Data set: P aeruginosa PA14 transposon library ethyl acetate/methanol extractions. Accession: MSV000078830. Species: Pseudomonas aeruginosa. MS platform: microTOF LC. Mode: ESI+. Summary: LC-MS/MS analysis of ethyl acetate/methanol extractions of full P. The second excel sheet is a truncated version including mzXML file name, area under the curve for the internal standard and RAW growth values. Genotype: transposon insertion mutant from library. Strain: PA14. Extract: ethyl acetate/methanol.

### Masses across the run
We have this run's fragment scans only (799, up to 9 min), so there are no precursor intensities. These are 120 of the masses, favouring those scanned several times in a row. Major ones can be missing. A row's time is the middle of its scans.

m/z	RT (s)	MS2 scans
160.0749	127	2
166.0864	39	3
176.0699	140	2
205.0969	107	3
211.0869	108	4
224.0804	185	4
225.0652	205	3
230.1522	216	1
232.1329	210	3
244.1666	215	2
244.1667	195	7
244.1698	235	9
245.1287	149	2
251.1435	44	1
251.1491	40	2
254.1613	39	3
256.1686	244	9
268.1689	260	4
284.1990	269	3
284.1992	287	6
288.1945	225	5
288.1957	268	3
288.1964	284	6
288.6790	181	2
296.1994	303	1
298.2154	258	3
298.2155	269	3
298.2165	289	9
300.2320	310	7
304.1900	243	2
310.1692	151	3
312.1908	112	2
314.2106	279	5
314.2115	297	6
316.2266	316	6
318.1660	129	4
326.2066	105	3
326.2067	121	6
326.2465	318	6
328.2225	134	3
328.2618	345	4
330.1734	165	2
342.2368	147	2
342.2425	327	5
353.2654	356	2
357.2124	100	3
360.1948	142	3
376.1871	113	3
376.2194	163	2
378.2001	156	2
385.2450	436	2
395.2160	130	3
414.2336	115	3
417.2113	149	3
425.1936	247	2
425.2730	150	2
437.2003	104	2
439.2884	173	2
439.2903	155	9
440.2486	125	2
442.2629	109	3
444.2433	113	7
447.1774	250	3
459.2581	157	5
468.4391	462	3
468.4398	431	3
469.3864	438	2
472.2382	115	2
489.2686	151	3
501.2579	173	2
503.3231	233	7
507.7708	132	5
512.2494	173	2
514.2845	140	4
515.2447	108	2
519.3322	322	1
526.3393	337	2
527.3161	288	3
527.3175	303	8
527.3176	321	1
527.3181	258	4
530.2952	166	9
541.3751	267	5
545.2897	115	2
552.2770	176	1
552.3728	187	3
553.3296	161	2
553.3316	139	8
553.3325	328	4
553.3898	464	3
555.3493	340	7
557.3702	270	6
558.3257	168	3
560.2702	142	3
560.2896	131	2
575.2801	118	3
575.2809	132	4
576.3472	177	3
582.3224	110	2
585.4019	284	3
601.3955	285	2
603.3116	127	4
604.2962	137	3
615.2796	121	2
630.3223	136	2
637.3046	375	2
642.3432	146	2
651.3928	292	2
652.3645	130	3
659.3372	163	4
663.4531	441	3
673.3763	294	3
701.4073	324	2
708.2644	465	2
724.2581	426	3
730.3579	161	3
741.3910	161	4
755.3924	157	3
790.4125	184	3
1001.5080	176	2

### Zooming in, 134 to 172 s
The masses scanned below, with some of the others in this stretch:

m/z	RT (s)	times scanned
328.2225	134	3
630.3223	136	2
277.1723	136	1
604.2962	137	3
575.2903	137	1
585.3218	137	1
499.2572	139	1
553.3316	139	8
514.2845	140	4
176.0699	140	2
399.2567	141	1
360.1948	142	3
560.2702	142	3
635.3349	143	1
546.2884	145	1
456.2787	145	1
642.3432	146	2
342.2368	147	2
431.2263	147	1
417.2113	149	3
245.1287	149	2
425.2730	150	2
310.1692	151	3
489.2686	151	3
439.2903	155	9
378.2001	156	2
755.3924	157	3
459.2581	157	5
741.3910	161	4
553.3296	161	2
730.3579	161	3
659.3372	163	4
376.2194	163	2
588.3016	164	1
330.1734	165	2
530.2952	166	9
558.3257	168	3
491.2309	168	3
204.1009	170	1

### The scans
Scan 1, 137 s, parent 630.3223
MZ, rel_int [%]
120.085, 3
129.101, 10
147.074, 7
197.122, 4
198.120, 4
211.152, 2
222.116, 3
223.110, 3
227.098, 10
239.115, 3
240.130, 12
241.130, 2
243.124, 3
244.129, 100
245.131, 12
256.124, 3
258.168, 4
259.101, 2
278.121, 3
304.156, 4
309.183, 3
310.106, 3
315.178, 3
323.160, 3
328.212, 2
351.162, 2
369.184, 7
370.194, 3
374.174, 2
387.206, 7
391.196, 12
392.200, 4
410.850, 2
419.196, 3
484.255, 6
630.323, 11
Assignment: Ion C30H44N7O8+, likely [M+H]+ of C30H43N7O8; structure open. A better scan would help confirm this. Confidence 0.83.
Peaks:
  129.101: C6H13N2O+
  227.098: C5H15N4O6+
  240.130: C6H18N5O5+
  630.323: precursor
Structure candidates for C30H43N7O8 [M+H]+, most likely first:
  NCCCCC(NC(=O)C1CCC(=O)N1)C(=O)NC(Cc1ccccc1)C(=O)N1CCCC1C(=O)NC(CCC(N)=O)C(=O)O (in silico) (0.15)
  other (0.85)

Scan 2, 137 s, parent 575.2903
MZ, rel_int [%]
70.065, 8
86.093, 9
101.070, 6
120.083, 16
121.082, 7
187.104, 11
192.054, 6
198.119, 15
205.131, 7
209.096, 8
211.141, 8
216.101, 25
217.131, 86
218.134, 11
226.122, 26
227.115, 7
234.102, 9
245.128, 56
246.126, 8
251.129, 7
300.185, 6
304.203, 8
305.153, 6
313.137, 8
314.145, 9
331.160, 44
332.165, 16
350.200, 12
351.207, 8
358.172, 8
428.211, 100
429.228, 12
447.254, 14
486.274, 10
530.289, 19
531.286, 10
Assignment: Best ion formula, uncertain: C27H39N6O8+. A better scan would help confirm this. Confidence 0.67.
Peaks:
  70.065: C4H8N+
  101.070: C4H9N2O+
  205.131: C7H17N4O3+
  209.096: C15H13O+
  211.141: C6H19N4O4+
  216.101: C13H14NO2+
  226.122: C15H16NO+
  234.102: C15H12N3+
  245.128: C14H17N2O2+
  314.145: C12H20N5O5+
  351.207: C22H27N2O2+
  486.274: C25H36N5O5+ (loss of C2H3NO3)
Structure candidates for C27H38N6O8 [M+H]+, most likely first:
  NC(=O)CCC(NC(=O)C1CCCN1C(=O)C1CCCN1C(=O)C(N)Cc1ccccc1)C(=O)NC(CO)C(=O)O (0.48)
  other (0.52)

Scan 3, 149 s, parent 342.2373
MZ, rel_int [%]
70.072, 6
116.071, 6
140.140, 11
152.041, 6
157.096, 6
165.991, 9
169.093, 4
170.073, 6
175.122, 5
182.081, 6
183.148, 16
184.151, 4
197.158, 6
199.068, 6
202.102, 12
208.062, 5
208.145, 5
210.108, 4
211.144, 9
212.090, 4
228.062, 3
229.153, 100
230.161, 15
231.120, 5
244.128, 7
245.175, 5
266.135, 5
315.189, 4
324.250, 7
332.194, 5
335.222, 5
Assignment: Tentatively diprotin A, CCC(C)C(N)C(=O)N1CCCC1C(=O)NC(C(=O)O)C(C)CC or a related isomer (C17H31N3O4, [M+H]+). Confidence 0.58.
Peaks:
  116.071: C5H10NO2+
  157.096: C7H13N2O2+ (loss of C10H19NO2)
  175.122: C11H15N2+
  182.081: C9H12NO3+ (loss of C8H20N2O)
  183.148: C10H19N2O+ (loss of C7H13NO3)
  208.145: C11H18N3O+ (loss of C6H14O3)
  211.144: C11H19N2O2+ (loss of C6H13NO2)
  212.090: C10H14NO4+ (loss of C7H18N2)
  229.153: C11H21N2O3+ (loss of C6H11NO)
  244.128: C10H18N3O4+ (loss of C7H14)
  245.175: C13H25O4+ (loss of C4H7N3)
Structure candidates for C17H31N3O4 [M+H]+, most likely first:
  diprotin A, CCC(C)C(N)C(=O)N1CCCC1C(=O)NC(C(=O)O)C(C)CC (0.43)
  CCC(C)C(N)C(=O)N1CCC(C(=O)NC(C(=O)O)C(C)C)CC1 (0.06)
  CC(C)CC(N)C(=O)N1CCC(C(=O)NC(C(=O)O)C(C)C)CC1 (0.04)
  other (0.47)

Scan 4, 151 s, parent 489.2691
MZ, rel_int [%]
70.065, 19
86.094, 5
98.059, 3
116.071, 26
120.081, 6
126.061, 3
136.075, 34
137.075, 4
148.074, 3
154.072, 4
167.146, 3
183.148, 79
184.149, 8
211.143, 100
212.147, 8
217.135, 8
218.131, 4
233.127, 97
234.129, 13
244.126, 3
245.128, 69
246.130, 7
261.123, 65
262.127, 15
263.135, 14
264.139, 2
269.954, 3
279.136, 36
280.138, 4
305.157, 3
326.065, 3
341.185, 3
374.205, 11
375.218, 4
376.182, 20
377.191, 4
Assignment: Tentatively CC(C)CC(N)C(=O)N1CCCC1C(=O)NC(Cc1ccc(O)cc1)C(=O)N1CCCC1C(=O)O or a related isomer (C25H36N4O6, [M+H]+). Confidence 0.52. Likely class: Polypeptides.
Peaks:
  70.065: C4H8N+
  116.071: C5H10NO2+
  120.081: C8H10N+
  136.075: C8H10NO+
  183.148: C10H19N2O+
  211.143: C11H19N2O2+
  217.135: C13H17N2O+
  245.128: C14H17N2O2+
  261.123: C14H17N2O3+
  263.135: C9H19N4O5+
  374.205: C20H28N3O4+ (loss of C5H9NO2)
Structure candidates for C25H36N4O6 [M+H]+, most likely first:
  CC(C)CC(N)C(=O)N1CCCC1C(=O)NC(Cc1ccc(O)cc1)C(=O)N1CCCC1C(=O)O (0.18)
  CCC(C)C(N)C(=O)N1CCCC1C(=O)NC(Cc1ccc(O)cc1)C(=O)N1CCCC1C(=O)O (in silico) (0.04)
  other (0.78)

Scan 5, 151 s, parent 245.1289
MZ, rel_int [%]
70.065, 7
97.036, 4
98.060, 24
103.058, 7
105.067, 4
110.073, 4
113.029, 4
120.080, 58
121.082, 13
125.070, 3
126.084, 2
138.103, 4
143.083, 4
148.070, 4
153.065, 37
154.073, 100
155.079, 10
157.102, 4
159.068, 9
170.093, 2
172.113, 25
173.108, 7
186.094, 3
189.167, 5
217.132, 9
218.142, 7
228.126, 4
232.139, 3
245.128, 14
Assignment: Likely cyclo(L-Phe-D-Pro), O=C1NC(Cc2ccccc2)C(=O)N2CCCC12 or a close isomer (C14H16N2O2, [M+H]+). Confidence 0.81. Likely class: Carboxylic acids and derivatives.
Peaks:
  70.065: C4H8N+ (loss of C10H9NO2)
  98.060: C5H8NO+ (loss of C9H9NO)
  120.080: C8H10N+ (loss of C6H7NO2)
  143.083: C6H11N2O2+ (loss of C8H6)
  153.065: C7H9N2O2+ (loss of C7H8)
  157.102: C12H13+ (loss of C2H4N2O2)
  172.113: C12H14N+ (loss of C2H3NO2)
  173.108: C11H13N2+ (loss of C3H4O2)
  217.132: C13H17N2O+ (loss of CO)
  245.128: precursor

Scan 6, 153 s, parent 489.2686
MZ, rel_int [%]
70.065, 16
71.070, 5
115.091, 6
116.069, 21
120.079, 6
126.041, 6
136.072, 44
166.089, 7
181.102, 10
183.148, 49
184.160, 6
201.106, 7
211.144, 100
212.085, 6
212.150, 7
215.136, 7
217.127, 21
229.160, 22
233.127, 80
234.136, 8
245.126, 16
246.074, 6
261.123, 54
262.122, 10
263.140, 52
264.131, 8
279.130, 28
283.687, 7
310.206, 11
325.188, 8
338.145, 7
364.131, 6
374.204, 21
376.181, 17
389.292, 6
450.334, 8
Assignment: Tentatively CC(C)CC(N)C(=O)N1CCCC1C(=O)NC(Cc1ccc(O)cc1)C(=O)N1CCCC1C(=O)O or a related isomer (C25H36N4O6, [M+H]+). Confidence 0.52. Likely class: Polypeptides.
Peaks:
  70.065: C4H8N+
  126.041: C2H8NO5+
  136.072: C3H10N3O3+
  181.102: C14H13+
  183.148: C10H19N2O+
  211.144: C11H19N2O2+
  212.085: C5H14N3O6+
  217.127: C8H17N4O3+
  229.160: C16H21O+
  261.123: C14H17N2O3+
  263.140: C14H19N2O3+
  279.130: C9H19N4O6+
  374.204: C20H28N3O4+ (loss of C5H9NO2)
  389.292: C22H37N4O2+ (loss of C3O4)
Structure candidates for C25H36N4O6 [M+H]+, most likely first:
  CC(C)CC(N)C(=O)N1CCCC1C(=O)NC(Cc1ccc(O)cc1)C(=O)N1CCCC1C(=O)O (0.19)
  CCC(C)C(N)C(=O)N1CCCC1C(=O)NC(Cc1ccc(O)cc1)C(=O)N1CCCC1C(=O)O (in silico) (0.04)
  other (0.77)

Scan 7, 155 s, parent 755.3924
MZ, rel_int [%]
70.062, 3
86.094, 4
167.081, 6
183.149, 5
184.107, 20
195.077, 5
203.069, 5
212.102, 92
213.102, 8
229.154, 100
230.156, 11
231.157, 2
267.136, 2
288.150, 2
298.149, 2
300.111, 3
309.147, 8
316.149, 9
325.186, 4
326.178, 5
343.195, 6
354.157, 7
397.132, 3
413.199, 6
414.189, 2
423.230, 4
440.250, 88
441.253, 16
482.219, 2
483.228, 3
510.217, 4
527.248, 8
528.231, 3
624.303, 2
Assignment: Ion C33H55N8O12+, likely [M+H]+ of C33H54N8O12; structure open. Confidence 0.89.
Peaks:
  167.081: C8H11N2O2+
  183.149: C10H19N2O+
  184.107: C8H14N3O2+
  195.077: C9H11N2O3+
  212.102: C9H14N3O3+
  213.102: C13H13N2O+

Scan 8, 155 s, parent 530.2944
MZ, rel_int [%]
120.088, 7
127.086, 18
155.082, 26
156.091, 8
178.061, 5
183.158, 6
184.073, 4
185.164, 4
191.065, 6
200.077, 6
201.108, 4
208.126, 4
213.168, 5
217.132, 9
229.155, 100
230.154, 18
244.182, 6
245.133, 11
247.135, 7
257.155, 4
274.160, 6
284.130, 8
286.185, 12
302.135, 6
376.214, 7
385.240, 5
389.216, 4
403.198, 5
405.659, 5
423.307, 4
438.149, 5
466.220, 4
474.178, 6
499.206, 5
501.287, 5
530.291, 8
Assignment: Tentatively CCC(C)C(NC(=O)C1CCCN1C(=O)CNC(=O)C1CCCN1C(=O)C(N)Cc1ccccc1)C(=O)O or a related isomer (C27H39N5O6, [M+H]+). A better scan would help confirm this. Confidence 0.50.
Peaks:
  127.086: C6H11N2O+
  155.082: C7H11N2O2+
  178.061: C8H8N3O2+
  185.164: C10H21N2O+
  191.065: C6H11N2O5+
  200.077: C6H10N5O3+
  229.155: C11H21N2O3+
  230.154: C15H20NO+
  244.182: C15H22N3+
  245.133: C19H17+
  257.155: C17H21O2+
  274.160: C20H20N+
  284.130: C17H18NO3+
  286.185: C12H24N5O3+
  376.214: C21H30NO5+ (loss of C6H10N4O)
  389.216: C20H29N4O4+ (loss of C7H11NO2)
  530.291: precursor
Structure candidates for C27H39N5O6 [M+H]+, most likely first:
  CCC(C)C(NC(=O)C1CCCN1C(=O)CNC(=O)C1CCCN1C(=O)C(N)Cc1ccccc1)C(=O)O (0.26)
  CC(C)CC(NC(=O)C1CCCN1C(=O)CNC(=O)C1CCCN1C(=O)C(N)Cc1ccccc1)C(=O)O (in silico) (0.06)
  CCC(C)C(NC(=O)C1CCCN1C(=O)C(Cc1ccccc1)NC(=O)C1CCCN1C(=O)CN)C(=O)O (0.03)
  other (0.65)

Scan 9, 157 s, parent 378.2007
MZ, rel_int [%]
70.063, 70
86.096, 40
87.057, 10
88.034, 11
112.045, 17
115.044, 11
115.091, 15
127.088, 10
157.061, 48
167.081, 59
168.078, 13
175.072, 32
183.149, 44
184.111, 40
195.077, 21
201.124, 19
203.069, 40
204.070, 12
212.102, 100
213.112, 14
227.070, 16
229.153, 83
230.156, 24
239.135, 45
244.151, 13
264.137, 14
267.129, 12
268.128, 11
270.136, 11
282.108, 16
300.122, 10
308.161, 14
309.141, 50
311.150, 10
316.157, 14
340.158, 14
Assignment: Reads as magnesium adduct ion (MgC18H30N2O5+). Confidence 0.60.

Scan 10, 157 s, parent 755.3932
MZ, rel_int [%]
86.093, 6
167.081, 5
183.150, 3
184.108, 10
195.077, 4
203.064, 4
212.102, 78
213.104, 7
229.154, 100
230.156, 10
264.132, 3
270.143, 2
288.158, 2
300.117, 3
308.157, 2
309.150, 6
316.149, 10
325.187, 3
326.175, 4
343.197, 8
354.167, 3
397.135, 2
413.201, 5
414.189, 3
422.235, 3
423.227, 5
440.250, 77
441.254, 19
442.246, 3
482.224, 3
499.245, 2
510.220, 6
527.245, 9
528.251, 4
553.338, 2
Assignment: Ion C33H55N8O12+, likely [M+H]+ of C33H54N8O12; structure open. Confidence 0.90.
Peaks:
  167.081: C8H11N2O2+
  184.108: C8H14N3O2+
  195.077: C9H11N2O3+
  212.102: C9H14N3O3+

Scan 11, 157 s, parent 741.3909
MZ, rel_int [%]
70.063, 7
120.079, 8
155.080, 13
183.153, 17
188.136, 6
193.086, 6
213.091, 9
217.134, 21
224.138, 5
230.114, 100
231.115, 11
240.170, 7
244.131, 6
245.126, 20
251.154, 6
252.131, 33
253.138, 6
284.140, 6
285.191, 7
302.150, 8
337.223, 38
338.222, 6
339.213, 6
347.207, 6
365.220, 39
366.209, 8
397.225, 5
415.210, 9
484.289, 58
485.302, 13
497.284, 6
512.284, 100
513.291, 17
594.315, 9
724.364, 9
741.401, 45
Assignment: Tentatively CCC(C)C(NC(=O)C1CCCN1C(=O)CNC(=O)C1CCCN1C(=O)C(N)Cc1ccccc1)C(=O)N1CCCC1C(=O)NC(CC(N)=O)C(=O)O or a related isomer (C36H52N8O9, [M+H]+). Confidence 0.62.
Peaks:
  193.086: C11H13O3+
  213.091: C14H13O2+
  217.134: C13H17N2O+
  224.138: C11H18N3O2+
  240.170: C12H22N3O2+
  251.154: C17H19N2+
  252.131: C7H18N5O5+
  302.150: C16H20N3O3+
  724.364: C36H50N7O9+ (loss of NH3)
  741.401: precursor

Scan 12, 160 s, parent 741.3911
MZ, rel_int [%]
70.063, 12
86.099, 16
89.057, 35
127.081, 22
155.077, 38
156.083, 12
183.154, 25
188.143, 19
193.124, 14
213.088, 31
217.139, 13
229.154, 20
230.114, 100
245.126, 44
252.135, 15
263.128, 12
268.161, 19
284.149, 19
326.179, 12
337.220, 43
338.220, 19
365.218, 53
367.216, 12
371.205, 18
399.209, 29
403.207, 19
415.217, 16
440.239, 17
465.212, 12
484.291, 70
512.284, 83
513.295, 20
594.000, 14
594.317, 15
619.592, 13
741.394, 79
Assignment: Ion C36H53N8O9+, likely [M+H]+ of C36H52N8O9; structure open. Confidence 0.75.
Peaks:
  188.143: C13H18N+
  193.124: C12H17O2+
  217.139: C7H17N6O2+
  252.135: C12H18N3O3+
  268.161: C8H22N5O5+
  741.394: precursor
Structure candidates for C36H52N8O9 [M+H]+, most likely first:
  CCC(C)C(NC(=O)C1CCCN1C(=O)CNC(=O)C1CCCN1C(=O)C(N)Cc1ccccc1)C(=O)N1CCCC1C(=O)NC(CC(N)=O)C(=O)O (0.38)
  CCC(C)C(NC(=O)C(C)NC=O)C(=O)NC(Cc1c[nH]c2ccccc12)C(=O)NC(CC(C)C)C(=O)N1CCCC1C(=O)NC(CC(=O)O)C(N)=O (in silico) (0.03)
  other (0.59)

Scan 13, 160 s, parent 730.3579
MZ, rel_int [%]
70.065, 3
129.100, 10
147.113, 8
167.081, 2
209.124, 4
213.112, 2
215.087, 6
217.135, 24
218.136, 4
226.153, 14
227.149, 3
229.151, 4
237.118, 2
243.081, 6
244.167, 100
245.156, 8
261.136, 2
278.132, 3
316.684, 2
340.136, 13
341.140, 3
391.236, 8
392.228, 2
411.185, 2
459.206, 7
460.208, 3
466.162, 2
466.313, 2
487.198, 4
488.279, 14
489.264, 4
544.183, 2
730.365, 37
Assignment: Ion C35H52N7O8S+, likely [M+H]+ of C35H51N7O8S; structure open. Confidence 0.83. Likely class: Carboxylic acids and derivatives.
Peaks:
  147.113: C6H15N2O2+
  229.151: C10H21N4S+
  730.365: precursor

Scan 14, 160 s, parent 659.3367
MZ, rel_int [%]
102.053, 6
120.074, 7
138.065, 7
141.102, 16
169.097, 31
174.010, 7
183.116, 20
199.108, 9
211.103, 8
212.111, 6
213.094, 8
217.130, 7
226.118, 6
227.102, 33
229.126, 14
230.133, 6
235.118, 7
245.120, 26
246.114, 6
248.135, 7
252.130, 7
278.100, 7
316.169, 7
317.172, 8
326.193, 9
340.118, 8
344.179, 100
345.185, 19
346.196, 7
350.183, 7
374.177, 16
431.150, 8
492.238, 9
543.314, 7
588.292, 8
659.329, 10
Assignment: Ion C32H47N6O9+, likely [M+H]+ of C32H46N6O9; structure open. Confidence 0.91. Likely class: Carboxylic acids and derivatives. A better scan would help confirm this.
Peaks:
  138.065: C6H8N3O+
  141.102: C7H13N2O+
  169.097: C8H13N2O2+
  183.116: C14H15+
  199.108: C9H15N2O3+
  211.103: C5H15N4O5+
  217.130: C8H17N4O3+
  226.118: C10H16N3O3+
  246.114: C14H16NO3+
  248.135: C8H18N5O4+
  252.130: C7H18N5O5+
  431.150: C15H23N6O9+
  588.292: C30H42N3O9+ (loss of C2H5N3)
Structure candidates for C32H46N6O9 [M+H]+, most likely first:
  CC(N)C(=O)N1CCCC1C(=O)NC(Cc1ccccc1)C(=O)N1CCCC1C(=O)NC(CCC(=O)O)C(=O)NC(C(=O)O)C(C)C (in silico) (0.20)
  other (0.80)

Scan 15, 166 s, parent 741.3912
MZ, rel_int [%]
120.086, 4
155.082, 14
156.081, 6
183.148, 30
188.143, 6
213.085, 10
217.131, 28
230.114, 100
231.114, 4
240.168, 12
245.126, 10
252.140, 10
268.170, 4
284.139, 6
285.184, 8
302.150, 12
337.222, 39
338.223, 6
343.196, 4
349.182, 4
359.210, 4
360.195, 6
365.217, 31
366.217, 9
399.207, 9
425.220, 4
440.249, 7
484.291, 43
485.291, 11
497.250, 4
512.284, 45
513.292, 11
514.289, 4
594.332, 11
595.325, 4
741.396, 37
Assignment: Tentatively CCC(C)C(NC(=O)C1CCCN1C(=O)CNC(=O)C1CCCN1C(=O)C(N)Cc1ccccc1)C(=O)N1CCCC1C(=O)NC(CC(N)=O)C(=O)O or a related isomer (C36H52N8O9, [M+H]+). Confidence 0.53.
Peaks:
  155.082: C7H11N2O2+
  156.081: C11H10N+
  183.148: C10H19N2O+
  188.143: C13H18N+
  284.139: C16H18N3O2+
  302.150: C16H20N3O3+
  741.396: precursor

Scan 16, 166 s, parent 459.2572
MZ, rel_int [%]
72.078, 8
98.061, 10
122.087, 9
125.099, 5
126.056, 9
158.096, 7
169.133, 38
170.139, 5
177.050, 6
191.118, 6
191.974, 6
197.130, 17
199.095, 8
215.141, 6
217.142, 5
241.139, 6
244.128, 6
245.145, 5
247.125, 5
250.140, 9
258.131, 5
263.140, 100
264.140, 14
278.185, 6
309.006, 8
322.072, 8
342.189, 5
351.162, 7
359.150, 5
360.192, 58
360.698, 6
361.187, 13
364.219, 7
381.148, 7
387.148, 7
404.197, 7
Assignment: Ion C24H35N4O5+, likely [M+H]+ of C24H34N4O5; structure open. Confidence 0.82. Likely class: Polypeptides. A better scan would help confirm this.
Peaks:
  98.061: C5H8NO+
  126.056: C6H8NO2+
  158.096: C11H12N+
  169.133: C9H17N2O+
  177.050: C5H9N2O5+
  191.118: C11H15N2O+
  199.095: C10H15O4+
  244.128: C10H18N3O4+
  247.125: C17H15N2+
  250.140: C9H20N3O5+
  258.131: C12H20NO5+
  263.140: C14H19N2O3+ (loss of C10H16N2O2)
  278.185: C15H24N3O2+ (loss of C9H11NO3)
  351.162: C22H23O4+
  360.192: C19H26N3O4+ (loss of C5H9NO)
  364.219: C19H30N3O4+ (loss of C5H5NO)
Structure candidates for C24H34N4O5 [M+H]+, most likely first:
  CC(C)C(N)C(=O)N1CCCC1C(=O)N1CCCC1C(=O)NC(Cc1ccccc1)C(=O)O (in silico) (0.18)
  other (0.82)

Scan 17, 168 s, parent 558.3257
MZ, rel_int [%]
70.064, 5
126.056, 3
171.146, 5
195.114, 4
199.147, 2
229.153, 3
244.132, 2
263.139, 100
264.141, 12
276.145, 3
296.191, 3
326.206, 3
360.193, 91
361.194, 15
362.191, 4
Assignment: Likely CC(C)C(N)C(=O)NC(C(=O)N1CCCC1C(=O)N1CCCC1C(=O)NC(Cc1ccccc1)C(=O)O)C(C)C or a close isomer (C29H43N5O6, [M+H]+). Confidence 0.77. Likely class: Polypeptides.
Peaks:
  70.064: C4H8N+
  263.139: C14H19N2O3+
  360.193: C19H26N3O4+ (loss of C10H18N2O2)

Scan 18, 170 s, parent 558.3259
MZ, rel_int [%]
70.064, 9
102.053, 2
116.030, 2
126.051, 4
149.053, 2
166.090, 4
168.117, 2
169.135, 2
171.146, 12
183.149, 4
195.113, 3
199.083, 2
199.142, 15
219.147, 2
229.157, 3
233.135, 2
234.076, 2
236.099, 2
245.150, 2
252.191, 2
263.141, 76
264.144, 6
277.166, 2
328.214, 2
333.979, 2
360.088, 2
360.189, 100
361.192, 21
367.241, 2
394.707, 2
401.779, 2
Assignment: Likely CC(C)C(N)C(=O)NC(C(=O)N1CCCC1C(=O)N1CCCC1C(=O)NC(Cc1ccccc1)C(=O)O)C(C)C or a close isomer (C29H43N5O6, [M+H]+). Confidence 0.77. Likely class: Polypeptides.
Peaks:
  70.064: C4H8N+

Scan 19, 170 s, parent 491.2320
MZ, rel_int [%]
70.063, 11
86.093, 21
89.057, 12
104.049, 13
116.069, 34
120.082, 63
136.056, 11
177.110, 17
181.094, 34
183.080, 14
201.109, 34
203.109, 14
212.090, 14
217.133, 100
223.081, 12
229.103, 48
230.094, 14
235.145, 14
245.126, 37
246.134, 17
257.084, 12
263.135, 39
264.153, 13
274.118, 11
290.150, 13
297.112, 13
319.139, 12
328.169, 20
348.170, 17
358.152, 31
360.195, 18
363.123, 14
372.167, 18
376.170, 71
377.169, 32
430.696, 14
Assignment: Best ion formula, uncertain: C24H35N4O5S+. Confidence 0.65.
Peaks:
  104.049: C7H6N+
  181.094: C4H13N4O4+
  217.133: C13H17N2O+
  246.134: C11H20NO5+
  274.118: C14H16N3O3+
  290.150: C15H20N3O3+
  363.123: C19H23O5S+ (loss of C5H12N4)
  376.170: C19H26N3O3S+ (loss of C5H9NO2)
  377.169: C23H25N2OS+
Structure candidates for C24H34N4O5S [M+H]+, most likely first:
  CSCCC(N)C(=O)N1CCCC1C(=O)NC(Cc1ccccc1)C(=O)N1CCCC1C(=O)O (in silico) (0.11)
  CSCCC(NC(=O)C1CCCN1C(=O)C(N)Cc1ccccc1)C(=O)N1CCCC1C(=O)O (in silico) (0.03)
  other (0.86)

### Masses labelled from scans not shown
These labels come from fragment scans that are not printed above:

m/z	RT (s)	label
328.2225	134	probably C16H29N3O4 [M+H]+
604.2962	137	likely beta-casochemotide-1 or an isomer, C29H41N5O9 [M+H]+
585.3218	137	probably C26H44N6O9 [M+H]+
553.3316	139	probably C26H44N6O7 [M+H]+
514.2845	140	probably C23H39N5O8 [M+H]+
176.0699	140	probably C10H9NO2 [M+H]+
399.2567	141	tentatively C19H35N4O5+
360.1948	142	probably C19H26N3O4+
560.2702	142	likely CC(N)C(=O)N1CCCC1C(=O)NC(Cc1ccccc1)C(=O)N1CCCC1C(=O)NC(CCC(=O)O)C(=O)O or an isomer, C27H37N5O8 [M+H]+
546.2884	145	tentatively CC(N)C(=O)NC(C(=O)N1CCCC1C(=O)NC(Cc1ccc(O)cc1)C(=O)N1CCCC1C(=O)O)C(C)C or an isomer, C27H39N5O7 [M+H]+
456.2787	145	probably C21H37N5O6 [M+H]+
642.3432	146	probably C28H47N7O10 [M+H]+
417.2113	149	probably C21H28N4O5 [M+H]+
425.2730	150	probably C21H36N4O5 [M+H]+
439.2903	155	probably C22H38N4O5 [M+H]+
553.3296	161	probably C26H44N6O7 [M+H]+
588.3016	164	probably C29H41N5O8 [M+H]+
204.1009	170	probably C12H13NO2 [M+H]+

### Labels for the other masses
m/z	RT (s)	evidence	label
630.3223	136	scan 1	probably C30H43N7O8 [M+H]+
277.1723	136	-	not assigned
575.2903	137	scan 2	tentatively C27H39N6O8+
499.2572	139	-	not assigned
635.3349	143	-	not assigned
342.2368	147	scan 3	tentatively diprotin A or an isomer, C17H31N3O4 [M+H]+
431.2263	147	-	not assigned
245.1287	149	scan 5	likely cyclo(L-Phe-D-Pro) or an isomer, C14H16N2O2 [M+H]+
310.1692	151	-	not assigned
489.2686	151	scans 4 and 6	tentatively CC(C)CC(N)C(=O)N1CCCC1C(=O)NC(Cc1ccc(O)cc1)C(=O)N1CCCC1C(=O)O or an isomer, C25H36N4O6 [M+H]+
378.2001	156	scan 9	probably a magnesium adduct ion
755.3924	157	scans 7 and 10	probably C33H54N8O12 [M+H]+
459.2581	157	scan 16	probably C24H34N4O5 [M+H]+
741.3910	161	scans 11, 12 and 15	tentatively CCC(C)C(NC(=O)C1CCCN1C(=O)CNC(=O)C1CCCN1C(=O)C(N)Cc1ccccc1)C(=O)N1CCCC1C(=O)NC(CC(N)=O)C(=O)O or an isomer, C36H52N8O9 [M+H]+
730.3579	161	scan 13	probably C35H51N7O8S [M+H]+
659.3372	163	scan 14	probably C32H46N6O9 [M+H]+
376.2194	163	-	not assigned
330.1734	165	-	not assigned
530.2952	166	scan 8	tentatively CCC(C)C(NC(=O)C1CCCN1C(=O)CNC(=O)C1CCCN1C(=O)C(N)Cc1ccccc1)C(=O)O or an isomer, C27H39N5O6 [M+H]+
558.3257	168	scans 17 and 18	likely CC(C)C(N)C(=O)NC(C(=O)N1CCCC1C(=O)N1CCCC1C(=O)NC(Cc1ccccc1)C(=O)O)C(C)C or an isomer, C29H43N5O6 [M+H]+
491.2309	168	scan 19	tentatively C24H35N4O5S+